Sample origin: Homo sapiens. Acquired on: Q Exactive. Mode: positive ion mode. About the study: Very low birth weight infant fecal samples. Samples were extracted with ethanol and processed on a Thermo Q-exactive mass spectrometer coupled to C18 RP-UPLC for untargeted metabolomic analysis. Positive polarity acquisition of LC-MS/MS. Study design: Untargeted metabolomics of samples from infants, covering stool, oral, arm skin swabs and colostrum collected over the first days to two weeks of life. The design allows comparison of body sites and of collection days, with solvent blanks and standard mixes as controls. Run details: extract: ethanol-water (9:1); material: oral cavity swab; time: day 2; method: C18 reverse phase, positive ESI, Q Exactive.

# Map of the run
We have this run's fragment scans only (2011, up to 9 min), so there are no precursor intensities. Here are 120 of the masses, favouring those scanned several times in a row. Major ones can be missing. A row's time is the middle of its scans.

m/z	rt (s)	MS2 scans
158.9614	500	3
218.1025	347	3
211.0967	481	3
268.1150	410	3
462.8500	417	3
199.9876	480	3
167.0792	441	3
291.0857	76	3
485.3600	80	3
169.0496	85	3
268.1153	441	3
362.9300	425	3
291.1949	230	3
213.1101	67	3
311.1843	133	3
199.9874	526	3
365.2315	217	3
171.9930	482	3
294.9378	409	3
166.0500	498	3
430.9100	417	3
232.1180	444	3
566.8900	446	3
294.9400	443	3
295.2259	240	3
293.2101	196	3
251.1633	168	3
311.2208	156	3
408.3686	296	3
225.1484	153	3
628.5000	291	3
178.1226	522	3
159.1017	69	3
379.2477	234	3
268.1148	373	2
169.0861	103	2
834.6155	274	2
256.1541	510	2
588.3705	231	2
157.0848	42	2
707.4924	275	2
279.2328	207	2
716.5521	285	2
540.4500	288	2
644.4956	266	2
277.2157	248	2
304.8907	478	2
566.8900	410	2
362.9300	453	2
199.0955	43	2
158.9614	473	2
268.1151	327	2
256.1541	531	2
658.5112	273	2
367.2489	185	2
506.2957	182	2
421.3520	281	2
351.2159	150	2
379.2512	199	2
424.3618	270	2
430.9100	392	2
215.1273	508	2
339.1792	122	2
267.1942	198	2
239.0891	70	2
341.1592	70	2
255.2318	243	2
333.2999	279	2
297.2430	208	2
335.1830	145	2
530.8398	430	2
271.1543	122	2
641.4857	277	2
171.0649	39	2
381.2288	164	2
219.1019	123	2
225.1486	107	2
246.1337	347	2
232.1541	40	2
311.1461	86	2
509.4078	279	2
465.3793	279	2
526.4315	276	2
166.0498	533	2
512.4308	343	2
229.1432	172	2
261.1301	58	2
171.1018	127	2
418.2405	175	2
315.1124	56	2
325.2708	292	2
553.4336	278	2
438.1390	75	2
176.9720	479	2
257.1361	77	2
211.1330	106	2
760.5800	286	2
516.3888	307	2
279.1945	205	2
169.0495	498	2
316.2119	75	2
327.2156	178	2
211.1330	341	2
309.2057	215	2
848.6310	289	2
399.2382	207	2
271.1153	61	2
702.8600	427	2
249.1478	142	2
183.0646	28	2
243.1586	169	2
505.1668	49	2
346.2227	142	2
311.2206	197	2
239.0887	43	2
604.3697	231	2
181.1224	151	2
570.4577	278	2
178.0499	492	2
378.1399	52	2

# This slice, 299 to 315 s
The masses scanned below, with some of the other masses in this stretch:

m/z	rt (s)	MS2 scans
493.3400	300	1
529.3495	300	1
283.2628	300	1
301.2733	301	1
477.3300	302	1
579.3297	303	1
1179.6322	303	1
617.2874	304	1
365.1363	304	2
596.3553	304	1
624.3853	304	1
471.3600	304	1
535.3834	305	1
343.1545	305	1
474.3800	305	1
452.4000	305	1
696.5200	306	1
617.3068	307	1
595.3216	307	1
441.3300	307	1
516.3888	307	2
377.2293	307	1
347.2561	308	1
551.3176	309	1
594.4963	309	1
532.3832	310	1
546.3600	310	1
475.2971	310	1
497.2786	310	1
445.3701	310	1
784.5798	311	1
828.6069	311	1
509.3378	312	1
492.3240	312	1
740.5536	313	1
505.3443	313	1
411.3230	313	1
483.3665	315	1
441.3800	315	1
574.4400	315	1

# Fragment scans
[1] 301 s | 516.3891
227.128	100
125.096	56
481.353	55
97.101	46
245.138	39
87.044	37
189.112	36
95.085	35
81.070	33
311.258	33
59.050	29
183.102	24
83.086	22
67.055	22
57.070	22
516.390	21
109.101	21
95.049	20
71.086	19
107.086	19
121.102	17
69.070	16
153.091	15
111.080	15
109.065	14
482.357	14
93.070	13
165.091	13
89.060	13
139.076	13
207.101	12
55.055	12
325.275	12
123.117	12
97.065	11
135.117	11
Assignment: Best ion formula, uncertain: C28H54NO7+.
Annotated peaks:
- 516.390: C28H54NO7+ precursor
- 481.353: C28H49O6+ (H2O + NH3 lost)
- 325.275: C20H37O3+
- 311.258: C19H35O3+
- 245.138: C12H21O5+
- 227.128: C12H19O4+
- 207.101: C12H15O3+
- 189.112: C9H17O4+
- 183.102: C10H15O3+
- 165.091: C10H13O2+
- 153.091: C9H13O2+
- 139.076: C8H11O2+
- 135.117: C10H15+
- 123.117: C9H15+
- 111.080: C7H11O+
- 109.101: C8H13+
- 109.065: C7H9O+
- 107.086: C8H11+
- 97.101: C7H13+
- 97.065: C6H9O+
- 95.085: C7H11+
- 95.049: C6H7O+
- 93.070: C7H9+
- 87.044: C4H7O2+
- 83.086: C6H11+
- 81.070: C6H9+
- 71.086: C5H11+
- 69.070: C5H9+
- 67.055: C5H7+
- 59.050: C3H7O+
- 57.070: C4H9+
- 55.055: C4H7+

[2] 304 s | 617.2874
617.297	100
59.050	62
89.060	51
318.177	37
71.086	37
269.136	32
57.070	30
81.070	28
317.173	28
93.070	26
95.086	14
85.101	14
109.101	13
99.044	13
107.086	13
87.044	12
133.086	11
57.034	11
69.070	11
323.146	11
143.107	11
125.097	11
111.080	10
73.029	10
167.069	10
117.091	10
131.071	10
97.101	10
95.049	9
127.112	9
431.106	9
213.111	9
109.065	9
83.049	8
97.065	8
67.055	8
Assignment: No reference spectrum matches. No confident formula. Low-mass fragments fit 143.107 C8H15O2+, 109.101 C8H13+, 107.086 C8H11+, 97.101 C7H13+, 95.086 C7H11+, 93.070 C7H9+, 89.060 C4H9O2+, 87.044 C4H7O2+, 85.101 C6H13+, 81.070 C6H9+, 73.029 C3H5O2+, 71.086 C5H11+, 69.070 C5H9+, 67.055 C5H7+, 59.050 C3H7O+, 57.070 C4H9+, 57.034 C3H5O+. Often a marker: 89.060 (polyethylene glycol unit); isomers are possible.

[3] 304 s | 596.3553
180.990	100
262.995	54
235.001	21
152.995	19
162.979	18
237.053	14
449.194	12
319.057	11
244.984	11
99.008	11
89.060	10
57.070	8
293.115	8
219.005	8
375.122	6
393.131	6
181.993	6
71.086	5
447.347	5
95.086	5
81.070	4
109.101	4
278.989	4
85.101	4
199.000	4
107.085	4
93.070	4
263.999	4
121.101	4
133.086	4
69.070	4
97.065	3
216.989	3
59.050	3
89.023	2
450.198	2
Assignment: Ion C28H55NO10P+, likely [M+NH4]+ of C28H51O10P; structure open.
Chance of each structure for C28H51O10P [M+NH4]+:
- CCCCOC(=O)CC(C(=O)OCCCC)P(=O)(OCCCC)C(CC(=O)OCCCC)C(=O)OCCCC (in silico): 0.16
- none of these: 0.84
Annotated peaks:
- 319.057: C12H16O8P+
- 278.989: C8H8O9P+
- 262.995: C8H8O8P+
- 244.984: C8H6O7P+
- 237.053: C8H14O6P+
- 235.001: C7H8O7P+
- 219.005: C7H8O6P+
- 180.990: C4H6O6P+
- 162.979: C4H4O5P+
- 152.995: C3H6O5P+
- 109.101: C8H13+
- 99.008: C4H3O3+
- 95.086: C7H11+
- 89.060: C4H9O2+
- 81.070: C6H9+
- 71.086: C5H11+
- 57.070: C4H9+

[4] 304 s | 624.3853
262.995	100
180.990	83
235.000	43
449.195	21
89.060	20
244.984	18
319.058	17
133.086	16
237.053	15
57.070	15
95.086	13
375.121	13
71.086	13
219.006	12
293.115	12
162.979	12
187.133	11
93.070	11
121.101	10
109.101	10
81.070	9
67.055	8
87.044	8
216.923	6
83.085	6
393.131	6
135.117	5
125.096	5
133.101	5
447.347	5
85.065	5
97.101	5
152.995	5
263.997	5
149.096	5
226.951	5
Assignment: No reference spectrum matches. Candidate ion formulas, none certain: C30H59NO10P+, score 0.27. Low-mass fragments fit 135.117 C10H15+, 133.101 C10H13+, 109.101 C8H13+, 95.086 C7H11+, 93.070 C7H9+, 89.060 C4H9O2+, 87.044 C4H7O2+, 83.085 C6H11+, 81.070 C6H9+, 71.086 C5H11+, 67.055 C5H7+, 57.070 C4H9+. Often a marker: 89.060 (polyethylene glycol unit); isomers are possible.

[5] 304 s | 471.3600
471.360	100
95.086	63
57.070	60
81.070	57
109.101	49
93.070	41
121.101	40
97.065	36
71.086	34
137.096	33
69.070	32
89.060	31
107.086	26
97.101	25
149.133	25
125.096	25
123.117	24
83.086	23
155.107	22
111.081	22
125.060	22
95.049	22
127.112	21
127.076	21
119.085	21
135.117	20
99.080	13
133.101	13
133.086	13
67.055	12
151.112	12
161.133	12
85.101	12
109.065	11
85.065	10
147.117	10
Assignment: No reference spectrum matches. No confident formula. Low-mass fragments fit 161.133 C12H17+, 155.107 C9H15O2+, 149.133 C11H17+, 147.117 C11H15+, 135.117 C10H15+, 133.101 C10H13+, 123.117 C9H15+, 119.085 C9H11+, 109.101 C8H13+, 107.086 C8H11+, 97.101 C7H13+, 95.086 C7H11+, 93.070 C7H9+, 89.060 C4H9O2+, 85.101 C6H13+, 83.086 C6H11+, 81.070 C6H9+, 71.086 C5H11+, 69.070 C5H9+, 67.055 C5H7+, 57.070 C4H9+. Often a marker: 89.060 (polyethylene glycol unit); isomers are possible.

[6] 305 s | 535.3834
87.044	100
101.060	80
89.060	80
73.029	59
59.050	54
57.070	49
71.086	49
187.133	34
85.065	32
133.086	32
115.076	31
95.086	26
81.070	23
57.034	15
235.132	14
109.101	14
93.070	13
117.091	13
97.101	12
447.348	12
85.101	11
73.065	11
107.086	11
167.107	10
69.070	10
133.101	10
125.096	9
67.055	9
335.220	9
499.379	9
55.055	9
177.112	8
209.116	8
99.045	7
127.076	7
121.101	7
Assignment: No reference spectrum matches. Candidate ion formulas, none certain: C28H55O9+, score 0.49. Low-mass fragments fit 133.101 C10H13+, 109.101 C8H13+, 107.086 C8H11+, 97.101 C7H13+, 95.086 C7H11+, 93.070 C7H9+, 89.060 C4H9O2+, 87.044 C4H7O2+, 85.101 C6H13+, 81.070 C6H9+, 73.029 C3H5O2+, 71.086 C5H11+, 69.070 C5H9+, 67.055 C5H7+, 59.050 C3H7O+, 57.070 C4H9+, 57.034 C3H5O+, 55.055 C4H7+. Often a marker: 89.060 (polyethylene glycol unit); isomers are possible.

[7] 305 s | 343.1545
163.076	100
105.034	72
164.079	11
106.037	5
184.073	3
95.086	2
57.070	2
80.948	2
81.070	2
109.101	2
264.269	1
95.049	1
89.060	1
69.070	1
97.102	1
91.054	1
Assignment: Tentatively Di(propylene glycol) dibenzoate, CC(COCC(C)OC(=O)c1ccccc1)OC(=O)c1ccccc1 (C20H22O5, [M+H]+). Class: Benzene and substituted derivatives.
Chance of each structure for C20H22O5 [M+H]+:
- Di(propylene glycol) dibenzoate, CC(COCC(C)OC(=O)c1ccccc1)OC(=O)c1ccccc1: 0.61
- 2-(2-benzoyloxypropoxy)propyl benzoate, CC(COC(=O)c1ccccc1)OCC(C)OC(=O)c1ccccc1: 0.11
- 3-(3-benzoyloxypropoxy)propyl benzoate, O=C(OCCCOCCCOC(=O)c1ccccc1)c1ccccc1: 0.10
- 2-(1-benzoyloxypropan-2-yloxy)propyl benzoate, CC(COC(=O)c1ccccc1)OC(C)COC(=O)c1ccccc1: 0.09
- none of these: 0.09
Annotated peaks:
- 163.076: C10H11O2+
- 105.034: C7H5O+

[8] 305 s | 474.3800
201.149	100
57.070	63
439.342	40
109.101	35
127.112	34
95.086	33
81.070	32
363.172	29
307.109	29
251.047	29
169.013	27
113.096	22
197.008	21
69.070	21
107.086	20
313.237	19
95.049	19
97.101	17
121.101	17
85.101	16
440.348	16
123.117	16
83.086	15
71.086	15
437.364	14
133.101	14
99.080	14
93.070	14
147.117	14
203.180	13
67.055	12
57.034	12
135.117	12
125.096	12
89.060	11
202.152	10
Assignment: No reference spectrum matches. Candidate ion formulas, none certain: C26H52NO6+, score 0.50. If C26H52NO6+: peaks explained: 439.342 C26H47O5+, 313.237 C18H33O4+, 203.180 C15H23+, 201.149 C11H21O3+, 147.117 C11H15+, 135.117 C10H15+, 133.101 C10H13+, 127.112 C8H15O+, 123.117 C9H15+, 113.096 C7H13O+, 109.101 C8H13+, 107.086 C8H11+, 99.080 C6H11O+, 97.101 C7H13+, 95.086 C7H11+, 95.049 C6H7O+, 93.070 C7H9+, 85.101 C6H13+, 83.086 C6H11+, 81.070 C6H9+, 71.086 C5H11+, 69.070 C5H9+, 67.055 C5H7+, 57.070 C4H9+, 57.034 C3H5O+. Neutral losses: H2O + NH3 to 439.342.

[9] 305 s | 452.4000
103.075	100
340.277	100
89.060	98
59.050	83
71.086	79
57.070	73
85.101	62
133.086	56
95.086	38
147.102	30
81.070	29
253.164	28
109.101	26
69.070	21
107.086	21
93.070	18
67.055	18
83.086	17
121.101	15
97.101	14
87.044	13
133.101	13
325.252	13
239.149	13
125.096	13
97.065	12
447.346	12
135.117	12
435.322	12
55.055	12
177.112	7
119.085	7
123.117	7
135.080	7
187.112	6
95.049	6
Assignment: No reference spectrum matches. No confident formula. Low-mass fragments fit 135.117 C10H15+, 133.101 C10H13+, 123.117 C9H15+, 119.085 C9H11+, 109.101 C8H13+, 107.086 C8H11+, 97.101 C7H13+, 95.086 C7H11+, 93.070 C7H9+, 89.060 C4H9O2+, 87.044 C4H7O2+, 85.101 C6H13+, 83.086 C6H11+, 81.070 C6H9+, 71.086 C5H11+, 69.070 C5H9+, 67.055 C5H7+, 59.050 C3H7O+, 57.070 C4H9+, 55.055 C4H7+. Often a marker: 89.060 (polyethylene glycol unit); isomers are possible.

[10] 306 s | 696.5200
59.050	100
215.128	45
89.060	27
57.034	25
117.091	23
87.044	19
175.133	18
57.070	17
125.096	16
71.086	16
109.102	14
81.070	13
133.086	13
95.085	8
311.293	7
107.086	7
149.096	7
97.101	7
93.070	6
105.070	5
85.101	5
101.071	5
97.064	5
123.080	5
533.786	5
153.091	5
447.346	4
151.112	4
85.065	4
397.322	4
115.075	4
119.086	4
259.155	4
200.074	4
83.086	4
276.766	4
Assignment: Best ion formula, uncertain: C36H74NO11+. This scan alone may not settle the call.
Annotated peaks:
- 311.293: C20H39O2+
- 215.128: C11H19O4+
- 175.133: C9H19O3+
- 153.091: C9H13O2+
- 151.112: C10H15O+
- 149.096: C10H13O+
- 133.086: C6H13O3+
- 117.091: C6H13O2+
- 109.102: C8H13+
- 107.086: C8H11+
- 105.070: C8H9+
- 97.101: C7H13+
- 97.064: C6H9O+
- 95.085: C7H11+
- 93.070: C7H9+
- 89.060: C4H9O2+
- 87.044: C4H7O2+
- 85.101: C6H13+
- 85.065: C5H9O+
- 81.070: C6H9+
- 71.086: C5H11+
- 59.050: C3H7O+
- 57.070: C4H9+
- 57.034: C3H5O+

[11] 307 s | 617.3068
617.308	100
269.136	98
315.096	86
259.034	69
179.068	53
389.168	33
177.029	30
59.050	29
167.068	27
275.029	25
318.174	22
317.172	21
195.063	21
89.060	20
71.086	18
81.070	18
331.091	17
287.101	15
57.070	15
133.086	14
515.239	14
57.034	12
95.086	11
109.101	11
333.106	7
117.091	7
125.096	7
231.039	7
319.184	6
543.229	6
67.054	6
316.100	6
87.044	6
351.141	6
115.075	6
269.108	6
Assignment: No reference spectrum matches. No confident formula. Low-mass fragments fit 109.101 C8H13+, 95.086 C7H11+, 89.060 C4H9O2+, 87.044 C4H7O2+, 81.070 C6H9+, 71.086 C5H11+, 67.054 C5H7+, 59.050 C3H7O+, 57.070 C4H9+, 57.034 C3H5O+. Often a marker: 89.060 (polyethylene glycol unit); isomers are possible.

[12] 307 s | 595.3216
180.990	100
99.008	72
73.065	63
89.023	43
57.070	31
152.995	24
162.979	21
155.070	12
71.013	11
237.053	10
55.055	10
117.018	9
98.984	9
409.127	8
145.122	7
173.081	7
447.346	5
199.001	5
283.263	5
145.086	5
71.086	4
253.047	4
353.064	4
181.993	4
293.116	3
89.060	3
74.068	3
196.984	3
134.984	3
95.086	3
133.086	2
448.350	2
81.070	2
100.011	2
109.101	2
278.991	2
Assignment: Best ion formula, uncertain: C28H52O11P+.
Annotated peaks:
- 409.127: C16H26O10P+
- 283.263: C18H35O2+
- 237.053: C8H14O6P+
- 199.001: C4H8O7P+
- 180.990: C4H6O6P+
- 173.081: C8H13O4+
- 162.979: C4H4O5P+
- 155.070: C8H11O3+
- 152.995: C3H6O5P+
- 145.122: C8H17O2+
- 145.086: C7H13O3+
- 117.018: C4H5O4+
- 99.008: C4H3O3+
- 98.984: H4O4P+
- 89.023: C3H5O3+
- 73.065: C4H9O+
- 71.013: C3H3O2+
- 57.070: C4H9+
- 55.055: C4H7+

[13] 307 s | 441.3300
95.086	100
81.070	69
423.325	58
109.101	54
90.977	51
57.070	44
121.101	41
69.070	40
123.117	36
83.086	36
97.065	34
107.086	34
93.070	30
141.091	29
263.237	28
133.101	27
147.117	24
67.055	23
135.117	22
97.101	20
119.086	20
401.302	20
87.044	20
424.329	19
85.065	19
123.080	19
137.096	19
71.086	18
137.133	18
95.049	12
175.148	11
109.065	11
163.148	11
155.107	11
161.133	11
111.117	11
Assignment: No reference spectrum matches. Candidate ion formulas, none certain: C24H45N2O5+, score 0.11. Low-mass fragments fit 163.148 C12H19+, 161.133 C12H17+, 147.117 C11H15+, 137.133 C10H17+, 135.117 C10H15+, 133.101 C10H13+, 123.117 C9H15+, 119.086 C9H11+, 111.117 C8H15+, 109.101 C8H13+, 107.086 C8H11+, 97.101 C7H13+, 95.086 C7H11+, 93.070 C7H9+, 87.044 C4H7O2+, 83.086 C6H11+, 81.070 C6H9+, 71.086 C5H11+, 69.070 C5H9+, 67.055 C5H7+, 57.070 C4H9+.

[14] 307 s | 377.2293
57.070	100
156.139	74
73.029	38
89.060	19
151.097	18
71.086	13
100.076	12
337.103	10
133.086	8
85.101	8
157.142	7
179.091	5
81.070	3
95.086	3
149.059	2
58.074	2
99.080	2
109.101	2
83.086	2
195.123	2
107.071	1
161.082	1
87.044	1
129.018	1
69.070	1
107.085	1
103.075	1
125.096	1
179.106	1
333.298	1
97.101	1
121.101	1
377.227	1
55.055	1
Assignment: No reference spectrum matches. Candidate ion formulas, none certain: C17H33N2O7+, score 0.08. Low-mass fragments fit 89.060 C4H9O2+, 85.101 C6H13+, 73.029 C3H5O2+, 71.086 C5H11+, 57.070 C4H9+. Often a marker: 89.060 (polyethylene glycol unit); isomers are possible.

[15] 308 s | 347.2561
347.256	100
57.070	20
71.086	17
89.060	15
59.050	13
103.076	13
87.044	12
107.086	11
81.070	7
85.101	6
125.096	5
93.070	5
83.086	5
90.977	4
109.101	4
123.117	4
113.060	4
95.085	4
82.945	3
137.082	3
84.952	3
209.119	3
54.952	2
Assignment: Best ion formula, uncertain: C22H35O3+. This scan alone may not settle the call.
Annotated peaks:
- 347.256: C22H35O3+ precursor
- 209.119: C12H17O3+
- 123.117: C9H15+
- 113.060: C6H9O2+
- 109.101: C8H13+
- 107.086: C8H11+
- 103.076: C5H11O2+
- 95.085: C7H11+
- 93.070: C7H9+
- 87.044: C4H7O2+
- 85.101: C6H13+
- 83.086: C6H11+
- 81.070: C6H9+
- 71.086: C5H11+
- 59.050: C3H7O+
- 57.070: C4H9+

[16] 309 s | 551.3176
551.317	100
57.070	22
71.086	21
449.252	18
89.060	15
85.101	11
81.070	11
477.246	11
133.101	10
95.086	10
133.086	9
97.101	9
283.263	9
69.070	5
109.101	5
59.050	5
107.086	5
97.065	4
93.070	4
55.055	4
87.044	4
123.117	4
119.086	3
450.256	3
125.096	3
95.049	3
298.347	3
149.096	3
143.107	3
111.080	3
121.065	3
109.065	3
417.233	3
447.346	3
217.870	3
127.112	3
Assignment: Best ion formula, uncertain: C28H48NaO9+. This scan alone may not settle the call.
Annotated peaks:
- 551.317: C28H48NaO9+ precursor
- 477.246: C24H38NaO8+ (C4H10O lost)
- 283.263: C18H35O2+
- 149.096: C10H13O+
- 143.107: C8H15O2+
- 133.101: C10H13+
- 133.086: C6H13O3+
- 127.112: C8H15O+
- 123.117: C9H15+
- 121.065: C8H9O+
- 119.086: C9H11+
- 111.080: C7H11O+
- 109.101: C8H13+
- 109.065: C7H9O+
- 107.086: C8H11+
- 97.101: C7H13+
- 97.065: C6H9O+
- 95.086: C7H11+
- 95.049: C6H7O+
- 93.070: C7H9+
- 89.060: C4H9O2+
- 87.044: C4H7O2+
- 85.101: C6H13+
- 81.070: C6H9+
- 71.086: C5H11+
- 69.070: C5H9+
- 59.050: C3H7O+
- 57.070: C4H9+
- 55.055: C4H7+

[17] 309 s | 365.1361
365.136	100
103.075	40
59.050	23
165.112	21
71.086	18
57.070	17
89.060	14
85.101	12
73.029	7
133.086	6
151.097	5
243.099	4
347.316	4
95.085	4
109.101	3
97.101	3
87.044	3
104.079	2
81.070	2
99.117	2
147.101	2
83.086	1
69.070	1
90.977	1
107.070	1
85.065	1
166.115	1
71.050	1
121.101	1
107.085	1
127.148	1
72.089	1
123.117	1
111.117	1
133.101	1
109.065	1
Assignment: Best ion formula, uncertain: C20H22NaO5+. This spectrum alone may not be enough to confirm it.
Annotated peaks:
- 365.136: C20H22NaO5+ precursor
- 243.099: C13H16NaO3+
- 151.097: C6H15O4+
- 109.101: C8H13+
- 103.075: C5H11O2+
- 99.117: C7H15+
- 97.101: C7H13+
- 95.085: C7H11+
- 87.044: C4H7O2+
- 85.101: C6H13+
- 81.070: C6H9+
- 73.029: C3H5O2+
- 71.086: C5H11+
- 59.050: C3H7O+
- 57.070: C4H9+

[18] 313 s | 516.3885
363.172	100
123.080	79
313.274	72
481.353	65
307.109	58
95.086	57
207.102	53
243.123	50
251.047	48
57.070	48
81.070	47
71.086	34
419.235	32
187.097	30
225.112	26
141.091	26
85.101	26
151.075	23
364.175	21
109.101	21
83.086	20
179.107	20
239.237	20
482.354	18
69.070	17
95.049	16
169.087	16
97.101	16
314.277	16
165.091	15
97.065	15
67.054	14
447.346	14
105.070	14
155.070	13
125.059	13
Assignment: The ion is C28H54NO7+. Class: Glycerolipids.
Annotated peaks:
- 481.353: C28H49O6+ (H2O + NH3 lost)
- 313.274: C19H37O3+
- 243.123: C12H19O5+
- 239.237: C16H31O+
- 225.112: C12H17O4+
- 207.102: C12H15O3+
- 187.097: C9H15O4+
- 179.107: C11H15O2+
- 169.087: C9H13O3+
- 165.091: C10H13O2+
- 155.070: C8H11O3+
- 151.075: C9H11O2+
- 141.091: C8H13O2+
- 125.059: C7H9O2+
- 109.101: C8H13+
- 105.070: C8H9+
- 97.101: C7H13+
- 97.065: C6H9O+
- 95.086: C7H11+
- 95.049: C6H7O+
- 85.101: C6H13+
- 83.086: C6H11+
- 81.070: C6H9+
- 71.086: C5H11+
- 69.070: C5H9+
- 67.054: C5H7+
- 57.070: C4H9+

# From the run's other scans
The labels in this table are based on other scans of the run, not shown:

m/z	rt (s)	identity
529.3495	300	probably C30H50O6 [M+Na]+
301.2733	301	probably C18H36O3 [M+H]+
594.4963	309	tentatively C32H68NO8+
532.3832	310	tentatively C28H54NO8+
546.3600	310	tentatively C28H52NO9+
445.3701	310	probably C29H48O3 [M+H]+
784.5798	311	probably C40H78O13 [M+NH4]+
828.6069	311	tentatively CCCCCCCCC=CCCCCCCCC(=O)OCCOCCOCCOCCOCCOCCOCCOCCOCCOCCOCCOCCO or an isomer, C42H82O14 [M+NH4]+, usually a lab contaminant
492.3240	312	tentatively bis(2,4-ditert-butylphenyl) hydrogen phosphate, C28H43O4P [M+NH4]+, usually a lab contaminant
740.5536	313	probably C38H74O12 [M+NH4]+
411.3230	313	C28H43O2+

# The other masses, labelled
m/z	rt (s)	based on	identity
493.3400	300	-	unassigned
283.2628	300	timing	probably [M+H-H2O]+ of the molecule that gives 301.2733 (C18H36O3)
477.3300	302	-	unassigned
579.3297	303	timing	probably [M+H]+ of the molecule that gives 596.3553 (C28H51O10P)
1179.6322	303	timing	probably [2M+Na]+ of the molecule that gives 596.3553 (C28H51O10P)
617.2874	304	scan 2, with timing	probably [M+K]+ of the molecule that gives 596.3553 (C28H51O10P)
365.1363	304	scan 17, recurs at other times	tentatively C20H22NaO5+ (perhaps background, or a peak's tail)
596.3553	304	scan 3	probably C28H51O10P [M+NH4]+
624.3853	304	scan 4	unassigned
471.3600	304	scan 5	unassigned
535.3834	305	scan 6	unassigned
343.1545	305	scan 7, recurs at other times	tentatively Di(propylene glycol) dibenzoate, C20H22O5 [M+H]+, usually a lab contaminant (perhaps background, or a peak's tail)
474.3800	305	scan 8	unassigned
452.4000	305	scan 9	unassigned
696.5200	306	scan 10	tentatively C36H74NO11+
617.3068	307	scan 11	unassigned
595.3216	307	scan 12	tentatively C28H52O11P+
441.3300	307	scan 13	unassigned
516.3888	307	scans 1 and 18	tentatively C28H54NO7+
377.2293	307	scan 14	unassigned
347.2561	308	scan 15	tentatively C22H35O3+
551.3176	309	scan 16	tentatively C28H48NaO9+
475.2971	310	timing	probably [M+H]+ of the molecule that gives 492.3240 (C28H43O4P), usually a lab contaminant
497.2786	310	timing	probably [M+Na]+ of the molecule that gives 492.3240 (C28H43O4P), usually a lab contaminant
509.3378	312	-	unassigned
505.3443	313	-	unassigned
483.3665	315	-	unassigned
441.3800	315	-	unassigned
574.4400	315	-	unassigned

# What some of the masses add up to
- At 301 s, 2 masses probably come from one molecule, C18H36O3: 301.2733 [M+H]+ and 283.2628 [M+H-H2O]+.
- At 304 s, 4 masses probably come from one molecule, C28H51O10P: 596.3553 [M+NH4]+, 579.3297 [M+H]+, 617.2874 [M+K]+ and 1179.6322 [2M+Na]+.
- At 312 s, 3 masses probably come from one molecule, tentatively bis(2,4-ditert-butylphenyl) hydrogen phosphate (C28H43O4P), usually a lab contaminant: 492.3240 [M+NH4]+, 475.2971 [M+H]+ and 497.2786 [M+Na]+.